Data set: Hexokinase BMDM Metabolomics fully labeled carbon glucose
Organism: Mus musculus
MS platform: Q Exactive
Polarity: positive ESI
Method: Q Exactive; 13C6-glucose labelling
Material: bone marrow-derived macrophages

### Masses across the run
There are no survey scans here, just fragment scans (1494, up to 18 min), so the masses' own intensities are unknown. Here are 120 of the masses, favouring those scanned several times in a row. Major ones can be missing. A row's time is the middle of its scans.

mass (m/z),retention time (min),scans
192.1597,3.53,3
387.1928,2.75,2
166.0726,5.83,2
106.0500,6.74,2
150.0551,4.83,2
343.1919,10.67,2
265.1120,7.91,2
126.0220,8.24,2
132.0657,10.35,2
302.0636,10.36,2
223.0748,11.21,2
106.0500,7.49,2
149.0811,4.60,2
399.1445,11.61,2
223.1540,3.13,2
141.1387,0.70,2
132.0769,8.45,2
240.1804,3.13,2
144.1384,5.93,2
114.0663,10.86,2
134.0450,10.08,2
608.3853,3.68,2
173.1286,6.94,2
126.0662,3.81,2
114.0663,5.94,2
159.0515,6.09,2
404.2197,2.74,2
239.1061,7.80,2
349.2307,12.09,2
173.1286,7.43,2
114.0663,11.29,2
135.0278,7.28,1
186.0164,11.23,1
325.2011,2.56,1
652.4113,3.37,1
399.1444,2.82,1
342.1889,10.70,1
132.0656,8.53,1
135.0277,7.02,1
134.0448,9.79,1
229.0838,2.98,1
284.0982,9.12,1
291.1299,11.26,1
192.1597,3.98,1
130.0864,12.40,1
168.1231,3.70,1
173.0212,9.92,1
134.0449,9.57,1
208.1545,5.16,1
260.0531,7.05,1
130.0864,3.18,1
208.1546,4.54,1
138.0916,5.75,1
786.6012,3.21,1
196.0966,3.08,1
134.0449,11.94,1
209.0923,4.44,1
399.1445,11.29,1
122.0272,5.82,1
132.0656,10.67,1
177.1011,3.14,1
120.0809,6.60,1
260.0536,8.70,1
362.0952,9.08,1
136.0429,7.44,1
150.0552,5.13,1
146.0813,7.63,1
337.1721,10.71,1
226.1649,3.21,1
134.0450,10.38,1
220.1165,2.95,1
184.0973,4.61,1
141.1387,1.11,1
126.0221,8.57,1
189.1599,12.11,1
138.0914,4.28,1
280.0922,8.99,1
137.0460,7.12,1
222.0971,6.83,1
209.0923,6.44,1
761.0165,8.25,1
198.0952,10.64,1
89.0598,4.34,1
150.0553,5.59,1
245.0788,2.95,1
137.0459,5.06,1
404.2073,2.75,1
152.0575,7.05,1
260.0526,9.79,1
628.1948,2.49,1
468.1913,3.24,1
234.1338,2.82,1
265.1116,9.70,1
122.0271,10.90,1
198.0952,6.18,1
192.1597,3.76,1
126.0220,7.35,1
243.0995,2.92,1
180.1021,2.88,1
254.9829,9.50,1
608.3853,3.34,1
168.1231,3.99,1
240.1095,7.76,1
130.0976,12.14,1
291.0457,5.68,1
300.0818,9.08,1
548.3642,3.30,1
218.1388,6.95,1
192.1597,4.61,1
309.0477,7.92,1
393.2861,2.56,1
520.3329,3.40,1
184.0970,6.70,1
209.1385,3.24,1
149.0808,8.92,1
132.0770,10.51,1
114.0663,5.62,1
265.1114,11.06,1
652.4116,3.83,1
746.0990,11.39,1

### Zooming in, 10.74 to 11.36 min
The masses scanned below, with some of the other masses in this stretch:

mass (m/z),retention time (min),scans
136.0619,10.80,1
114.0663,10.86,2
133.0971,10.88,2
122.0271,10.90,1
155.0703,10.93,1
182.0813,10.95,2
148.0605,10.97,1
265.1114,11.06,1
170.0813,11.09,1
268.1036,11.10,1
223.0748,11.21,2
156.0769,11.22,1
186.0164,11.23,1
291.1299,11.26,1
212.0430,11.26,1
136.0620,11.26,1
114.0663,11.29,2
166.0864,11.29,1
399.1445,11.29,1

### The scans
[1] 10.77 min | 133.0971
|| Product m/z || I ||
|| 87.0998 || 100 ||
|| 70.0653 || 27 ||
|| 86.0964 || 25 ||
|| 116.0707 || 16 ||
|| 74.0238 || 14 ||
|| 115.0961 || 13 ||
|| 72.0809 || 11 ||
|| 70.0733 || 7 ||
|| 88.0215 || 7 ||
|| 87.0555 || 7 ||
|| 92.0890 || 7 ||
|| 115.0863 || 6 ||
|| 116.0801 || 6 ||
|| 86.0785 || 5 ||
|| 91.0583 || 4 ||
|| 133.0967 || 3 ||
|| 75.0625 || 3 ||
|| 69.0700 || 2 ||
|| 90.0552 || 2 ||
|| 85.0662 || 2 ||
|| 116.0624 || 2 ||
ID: C5H13N2O2+; most likely C5H12N2O2 as [M+H]+. No structure assigned. Much of the strong signal is not assigned to this ion.

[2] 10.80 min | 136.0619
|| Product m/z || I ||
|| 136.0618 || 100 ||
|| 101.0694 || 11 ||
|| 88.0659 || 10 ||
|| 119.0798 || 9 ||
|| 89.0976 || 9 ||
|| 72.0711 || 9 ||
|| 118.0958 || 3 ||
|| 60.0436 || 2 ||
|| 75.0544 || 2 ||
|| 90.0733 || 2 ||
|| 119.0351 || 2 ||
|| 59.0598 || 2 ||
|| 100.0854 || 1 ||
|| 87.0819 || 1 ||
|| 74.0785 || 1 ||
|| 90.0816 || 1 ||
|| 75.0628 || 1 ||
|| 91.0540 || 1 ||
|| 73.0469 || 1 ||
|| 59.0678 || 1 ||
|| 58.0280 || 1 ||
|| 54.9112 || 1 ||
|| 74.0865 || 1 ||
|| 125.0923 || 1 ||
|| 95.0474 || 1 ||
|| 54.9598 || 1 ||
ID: Tentative composition C5H6N5+.

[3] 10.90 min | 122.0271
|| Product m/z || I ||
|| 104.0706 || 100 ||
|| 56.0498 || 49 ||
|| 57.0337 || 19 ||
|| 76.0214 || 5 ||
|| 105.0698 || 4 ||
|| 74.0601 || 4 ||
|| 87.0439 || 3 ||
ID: Ion formula C3H8NO2S+; adduct and structure open. May be an in-source fragment.

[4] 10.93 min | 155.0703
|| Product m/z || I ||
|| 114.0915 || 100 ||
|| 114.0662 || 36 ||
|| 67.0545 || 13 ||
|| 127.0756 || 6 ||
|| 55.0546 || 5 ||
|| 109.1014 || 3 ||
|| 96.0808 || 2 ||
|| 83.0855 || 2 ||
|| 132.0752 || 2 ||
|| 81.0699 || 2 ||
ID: Tentative composition C8H11O3+. The call may need more than this one scan. Much of the strong signal is not assigned to this ion.

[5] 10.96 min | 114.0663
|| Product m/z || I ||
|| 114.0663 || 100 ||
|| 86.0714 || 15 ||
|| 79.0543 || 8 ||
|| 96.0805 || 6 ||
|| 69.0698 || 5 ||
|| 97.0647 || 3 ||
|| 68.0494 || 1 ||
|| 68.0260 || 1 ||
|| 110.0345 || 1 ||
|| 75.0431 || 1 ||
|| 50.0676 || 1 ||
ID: Ion formula C4H8N3O+; adduct and structure open. This scan alone may not settle the call.

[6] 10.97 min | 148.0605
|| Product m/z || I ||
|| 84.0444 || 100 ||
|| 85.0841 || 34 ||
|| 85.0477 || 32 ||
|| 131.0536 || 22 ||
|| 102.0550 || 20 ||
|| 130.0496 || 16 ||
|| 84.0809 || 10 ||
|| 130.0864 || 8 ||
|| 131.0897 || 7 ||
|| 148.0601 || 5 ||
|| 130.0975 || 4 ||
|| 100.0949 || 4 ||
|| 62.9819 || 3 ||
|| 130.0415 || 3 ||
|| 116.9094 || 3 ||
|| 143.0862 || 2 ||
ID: [M+H]+ of C5H9NO4; best candidate, uncertain: glutamic acid, NC(CCC(=O)O)C(=O)O. Class: Carboxylic acids and derivatives.
Peak formulas, by exact mass: 148.0601: C5H10NO4+ precursor; 130.0496: C5H8NO3+ (H2O lost); 102.0550: C4H8NO2+ (CH2O2 lost); 84.0444: C4H6NO+ (CH2O2 + H2O lost)
Candidates for C5H9NO4 [M+H]+, with the chance of each: glutamic acid, NC(CCC(=O)O)C(=O)O, p=0.55; something else, p=0.45

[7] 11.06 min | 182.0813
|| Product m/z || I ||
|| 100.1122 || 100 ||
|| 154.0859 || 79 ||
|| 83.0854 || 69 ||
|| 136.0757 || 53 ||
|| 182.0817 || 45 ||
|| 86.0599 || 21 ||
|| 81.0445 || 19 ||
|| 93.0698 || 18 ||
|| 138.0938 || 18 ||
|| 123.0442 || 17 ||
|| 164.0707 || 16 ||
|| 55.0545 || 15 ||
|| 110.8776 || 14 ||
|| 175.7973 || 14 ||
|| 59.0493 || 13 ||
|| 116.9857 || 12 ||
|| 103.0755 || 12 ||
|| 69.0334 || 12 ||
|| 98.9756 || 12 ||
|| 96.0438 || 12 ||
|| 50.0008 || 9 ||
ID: Ion formula C9H12NO3+; adduct and structure open.
Peak formulas, by exact mass: 182.0817: C9H12NO3+ precursor; 164.0707: C9H10NO2+ (H2O lost); 154.0859: C8H12NO2+ (CO lost); 136.0757: C8H10NO+ (CH2O2 lost); 123.0442: C7H7O2+ (C2H5NO lost); 96.0438: C5H6NO+ (C4H6O2 lost); 93.0698: C7H9+ (C2H3NO3 lost); 86.0599: C4H8NO+ (C5H4O2 lost); 83.0854: C6H11+ (C3HNO3 lost); 69.0334: C4H5O+; 59.0493: C3H7O+; 55.0545: C4H7+
Candidates for C9H11NO3 [M+H]+, with the chance of each: Tyrosine, NC(Cc1ccc(O)cc1)C(=O)O, p=0.15; CC12C(=O)N=C(O)C1C1CCC2O1, p=0.05; something else, p=0.80

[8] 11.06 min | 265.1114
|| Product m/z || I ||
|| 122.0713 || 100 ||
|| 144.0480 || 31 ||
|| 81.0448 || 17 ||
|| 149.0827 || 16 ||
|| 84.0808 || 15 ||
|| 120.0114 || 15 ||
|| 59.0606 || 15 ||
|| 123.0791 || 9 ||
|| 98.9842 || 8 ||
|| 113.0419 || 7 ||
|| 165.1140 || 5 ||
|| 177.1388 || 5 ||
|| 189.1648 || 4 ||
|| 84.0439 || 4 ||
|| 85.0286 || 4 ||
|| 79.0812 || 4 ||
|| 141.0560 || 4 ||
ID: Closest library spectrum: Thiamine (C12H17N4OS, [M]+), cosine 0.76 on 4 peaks; too weak to name it. Candidate ion formulas, none certain: C12H17N4OS+, score 0.24. By mass alone: 165.1140 C8H13N4+, 149.0827 C7H9N4+, 122.0713 C6H8N3+, 84.0808 C5H10N+, 81.0448 C4H5N2+, 59.0606 C2H7N2+. Commonly read as 84.0808 (lysine or pipecolate immonium), though other structures fit.

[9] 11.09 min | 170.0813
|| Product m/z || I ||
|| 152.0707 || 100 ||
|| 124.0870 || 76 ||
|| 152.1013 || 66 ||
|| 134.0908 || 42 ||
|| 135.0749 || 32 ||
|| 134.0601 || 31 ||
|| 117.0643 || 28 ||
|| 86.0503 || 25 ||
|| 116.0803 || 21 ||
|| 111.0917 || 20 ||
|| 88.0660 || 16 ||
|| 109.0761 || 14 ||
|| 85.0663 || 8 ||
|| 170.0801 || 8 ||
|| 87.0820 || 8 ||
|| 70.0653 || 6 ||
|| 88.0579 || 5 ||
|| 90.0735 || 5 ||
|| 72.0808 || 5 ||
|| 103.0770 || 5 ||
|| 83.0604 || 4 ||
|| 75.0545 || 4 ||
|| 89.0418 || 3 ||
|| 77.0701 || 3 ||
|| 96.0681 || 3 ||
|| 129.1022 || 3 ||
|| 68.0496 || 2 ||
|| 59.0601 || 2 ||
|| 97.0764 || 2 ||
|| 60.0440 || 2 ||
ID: C8H12NO3+; most likely C8H11NO3 as [M+H]+. No structure assigned. Much of the strong signal is not assigned to this ion.

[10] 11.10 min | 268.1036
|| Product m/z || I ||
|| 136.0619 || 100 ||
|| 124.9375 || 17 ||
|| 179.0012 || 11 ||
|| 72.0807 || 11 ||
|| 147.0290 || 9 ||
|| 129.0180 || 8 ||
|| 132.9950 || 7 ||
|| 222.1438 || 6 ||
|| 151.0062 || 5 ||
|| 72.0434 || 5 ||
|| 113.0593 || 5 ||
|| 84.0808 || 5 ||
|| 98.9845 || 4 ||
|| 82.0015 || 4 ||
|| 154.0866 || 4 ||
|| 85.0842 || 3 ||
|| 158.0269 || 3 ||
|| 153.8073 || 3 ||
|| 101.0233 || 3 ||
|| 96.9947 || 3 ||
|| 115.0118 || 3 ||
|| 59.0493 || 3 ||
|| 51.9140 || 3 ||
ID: Neutral losses: C5H8O4 to 136.0619. By mass alone: 147.0290 C5H7O5+, 136.0619 C5H6N5+, 72.0807 C4H10N+. Commonly read as 136.0619 (protonated adenine), though other structures fit.

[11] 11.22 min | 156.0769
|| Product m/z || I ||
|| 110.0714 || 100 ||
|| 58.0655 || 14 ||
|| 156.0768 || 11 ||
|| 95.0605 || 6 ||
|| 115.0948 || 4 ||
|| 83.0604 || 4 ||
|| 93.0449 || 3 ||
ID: [M+H]+ of C6H9N3O2, probably histidine, NC(Cc1c[nH]cn1)C(=O)O. Class: Carboxylic acids and derivatives.
Peak formulas, by exact mass: 156.0768: C6H10N3O2+ precursor; 110.0714: C5H8N3+ histidine immonium; 95.0605: C5H7N2+ (CH3NO2 lost); 58.0655: C3H8N+ (C3H2N2O2 lost)
Candidates for C6H9N3O2 [M+H]+, with the chance of each: histidine, NC(Cc1c[nH]cn1)C(=O)O, p=0.89; something else, p=0.11

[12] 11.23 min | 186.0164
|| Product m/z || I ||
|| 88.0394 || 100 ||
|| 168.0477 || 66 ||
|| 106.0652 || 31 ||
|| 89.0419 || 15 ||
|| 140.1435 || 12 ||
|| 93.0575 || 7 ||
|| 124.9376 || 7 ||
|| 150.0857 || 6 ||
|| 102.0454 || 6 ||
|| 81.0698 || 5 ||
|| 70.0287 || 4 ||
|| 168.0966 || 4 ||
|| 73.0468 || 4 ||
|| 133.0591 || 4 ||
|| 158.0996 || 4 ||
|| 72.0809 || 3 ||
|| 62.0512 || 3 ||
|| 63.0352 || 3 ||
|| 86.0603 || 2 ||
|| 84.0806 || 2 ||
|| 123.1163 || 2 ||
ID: [M+H]+ of C3H8NO6P; a weak lead is O-phosphoserine, NC(COP(=O)(O)O)C(=O)O or something close to it.

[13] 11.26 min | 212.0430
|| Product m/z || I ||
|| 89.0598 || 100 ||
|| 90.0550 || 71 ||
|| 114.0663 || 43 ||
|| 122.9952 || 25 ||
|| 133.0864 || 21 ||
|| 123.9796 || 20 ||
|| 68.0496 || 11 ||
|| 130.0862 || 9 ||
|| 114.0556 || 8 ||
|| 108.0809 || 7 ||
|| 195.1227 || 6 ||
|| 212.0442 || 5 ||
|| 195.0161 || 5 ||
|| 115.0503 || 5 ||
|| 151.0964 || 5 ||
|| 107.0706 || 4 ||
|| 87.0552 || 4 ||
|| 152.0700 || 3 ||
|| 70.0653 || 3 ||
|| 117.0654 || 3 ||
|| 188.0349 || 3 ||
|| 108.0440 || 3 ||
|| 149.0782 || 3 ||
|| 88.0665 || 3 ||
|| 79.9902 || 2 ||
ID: [M+H]+ of C4H10N3O5P, probably Phosphocreatine, CN(CC(=O)O)C(=N)NP(=O)(O)O. Class: Carboxylic acids and derivatives.
Peak formulas, by exact mass: 212.0442: C4H11N3O5P+ precursor; 195.0161: C4H8N2O5P+ (NH3 lost); 123.9796: CH3NO4P+ (C3H8N2O lost); 115.0503: C4H7N2O2+ from *C(=N)N(C)CC(=O)O; 114.0663: C4H8N3O+ (H3PO4 lost); 90.0550: C3H8NO2+; 68.0496: C4H6N+
Candidates for C4H10N3O5P [M+H]+, with the chance of each: Phosphocreatine, CN(CC(=O)O)C(=N)NP(=O)(O)O, p=0.70; something else, p=0.30

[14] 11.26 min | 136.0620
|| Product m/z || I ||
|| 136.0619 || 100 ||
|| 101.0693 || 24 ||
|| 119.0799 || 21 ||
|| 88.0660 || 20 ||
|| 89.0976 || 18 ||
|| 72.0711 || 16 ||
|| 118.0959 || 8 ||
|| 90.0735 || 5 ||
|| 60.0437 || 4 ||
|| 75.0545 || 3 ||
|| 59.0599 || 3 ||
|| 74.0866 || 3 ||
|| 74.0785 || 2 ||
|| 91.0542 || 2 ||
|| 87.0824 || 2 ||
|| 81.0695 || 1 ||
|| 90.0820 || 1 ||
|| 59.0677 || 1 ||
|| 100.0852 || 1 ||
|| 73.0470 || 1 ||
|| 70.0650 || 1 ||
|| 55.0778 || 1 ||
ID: Tentative composition C5H6N5+. May be an in-source fragment.

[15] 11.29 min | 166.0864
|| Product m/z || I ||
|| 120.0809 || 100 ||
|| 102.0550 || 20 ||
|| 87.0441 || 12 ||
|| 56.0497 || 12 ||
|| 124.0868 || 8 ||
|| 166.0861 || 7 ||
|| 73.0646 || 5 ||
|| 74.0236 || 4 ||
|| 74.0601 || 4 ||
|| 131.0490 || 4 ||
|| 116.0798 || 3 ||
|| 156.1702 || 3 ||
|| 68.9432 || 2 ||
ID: [M+H]+ of C9H11NO2, probably Phenylalanine, NC(Cc1ccccc1)C(=O)O.
Peak formulas, by exact mass: 166.0861: C9H12NO2+ precursor; 120.0809: C8H10N+ phenylalanine immonium; 102.0550: C4H8NO2+ (C5H4 lost); 87.0441: C4H7O2+ (C5H5N lost); 74.0236: C2H4NO2+ (C7H8 lost); 73.0646: C4H9O+ (C5H3NO lost); 56.0497: C3H6N+
Candidates for C9H11NO2 [M+H]+, with the chance of each: Phenylalanine, NC(Cc1ccccc1)C(=O)O, p=0.87; something else, p=0.13

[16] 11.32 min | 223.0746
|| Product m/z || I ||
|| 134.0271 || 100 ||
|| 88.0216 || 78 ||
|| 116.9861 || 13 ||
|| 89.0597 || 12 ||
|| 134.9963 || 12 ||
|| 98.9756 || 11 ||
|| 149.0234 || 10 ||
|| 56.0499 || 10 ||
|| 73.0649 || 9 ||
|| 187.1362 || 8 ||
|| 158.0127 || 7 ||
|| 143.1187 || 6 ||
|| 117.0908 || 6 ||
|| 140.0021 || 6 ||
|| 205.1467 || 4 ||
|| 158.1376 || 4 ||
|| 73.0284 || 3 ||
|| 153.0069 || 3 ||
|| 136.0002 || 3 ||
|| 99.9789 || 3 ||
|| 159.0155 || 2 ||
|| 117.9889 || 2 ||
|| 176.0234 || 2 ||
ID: [M+H]+ of C7H14N2O4S, probably Cystathionine, NC(CCSCC(N)C(=O)O)C(=O)O. Class: Carboxylic acids and derivatives.
Peak formulas, by exact mass: 143.1187: C7H15N2O+ (SO3 lost); 140.0021: C2H6NO4S+ (C5H9N lost); 134.0271: C4H8NO2S+ (C3H7NO2 lost); 117.0908: C6H13O2+; 98.9756: H3O4S+; 89.0597: C4H9O2+; 88.0216: C3H6NS+; 73.0649: C4H9O+; 56.0499: C3H6N+
Candidates for C7H14N2O4S [M+H]+, with the chance of each: Cystathionine, NC(CCSCC(N)C(=O)O)C(=O)O, p=0.89; NC(C=O)CSC(O)CC(N)C(=O)O, p=0.03; something else, p=0.08

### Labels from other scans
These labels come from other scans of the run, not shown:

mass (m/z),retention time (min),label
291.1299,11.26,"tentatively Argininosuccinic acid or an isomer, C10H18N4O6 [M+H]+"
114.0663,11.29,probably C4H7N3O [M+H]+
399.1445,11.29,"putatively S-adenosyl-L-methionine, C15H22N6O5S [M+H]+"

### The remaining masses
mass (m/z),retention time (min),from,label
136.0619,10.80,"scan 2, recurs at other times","tentatively C5H6N5+ (perhaps background, or a peak's tail)"
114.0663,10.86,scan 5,probably C4H8N3O+
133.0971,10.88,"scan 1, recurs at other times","probably C5H12N2O2 [M+H]+ (the spectrum may be mixed) (perhaps background, or a peak's tail)"
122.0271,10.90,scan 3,probably C3H8NO2S+
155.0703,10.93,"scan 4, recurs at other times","tentatively C8H11O3+ (the spectrum may be mixed) (perhaps background, or a peak's tail)"
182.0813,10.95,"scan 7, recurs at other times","C9H12NO3+ (perhaps background, or a peak's tail)"
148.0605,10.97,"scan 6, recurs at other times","tentatively glutamic acid, C5H9NO4 [M+H]+ (perhaps background, or a peak's tail)"
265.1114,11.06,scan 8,not assigned
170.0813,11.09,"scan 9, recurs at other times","probably C8H11NO3 [M+H]+ (the spectrum may be mixed) (perhaps background, or a peak's tail)"
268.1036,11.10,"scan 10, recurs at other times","not assigned (perhaps background, or a peak's tail)"
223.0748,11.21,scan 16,"likely Cystathionine, C7H14N2O4S [M+H]+"
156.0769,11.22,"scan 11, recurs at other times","likely histidine, C6H9N3O2 [M+H]+ (perhaps background, or a peak's tail)"
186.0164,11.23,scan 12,"tentatively O-phosphoserine or an isomer, C3H8NO6P [M+H]+"
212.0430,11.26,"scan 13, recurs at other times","likely Phosphocreatine, C4H10N3O5P [M+H]+ (perhaps background, or a peak's tail)"
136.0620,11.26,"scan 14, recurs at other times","tentatively C5H6N5+ (perhaps background, or a peak's tail)"
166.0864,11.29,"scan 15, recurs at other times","likely Phenylalanine, C9H11NO2 [M+H]+ (perhaps background, or a peak's tail)"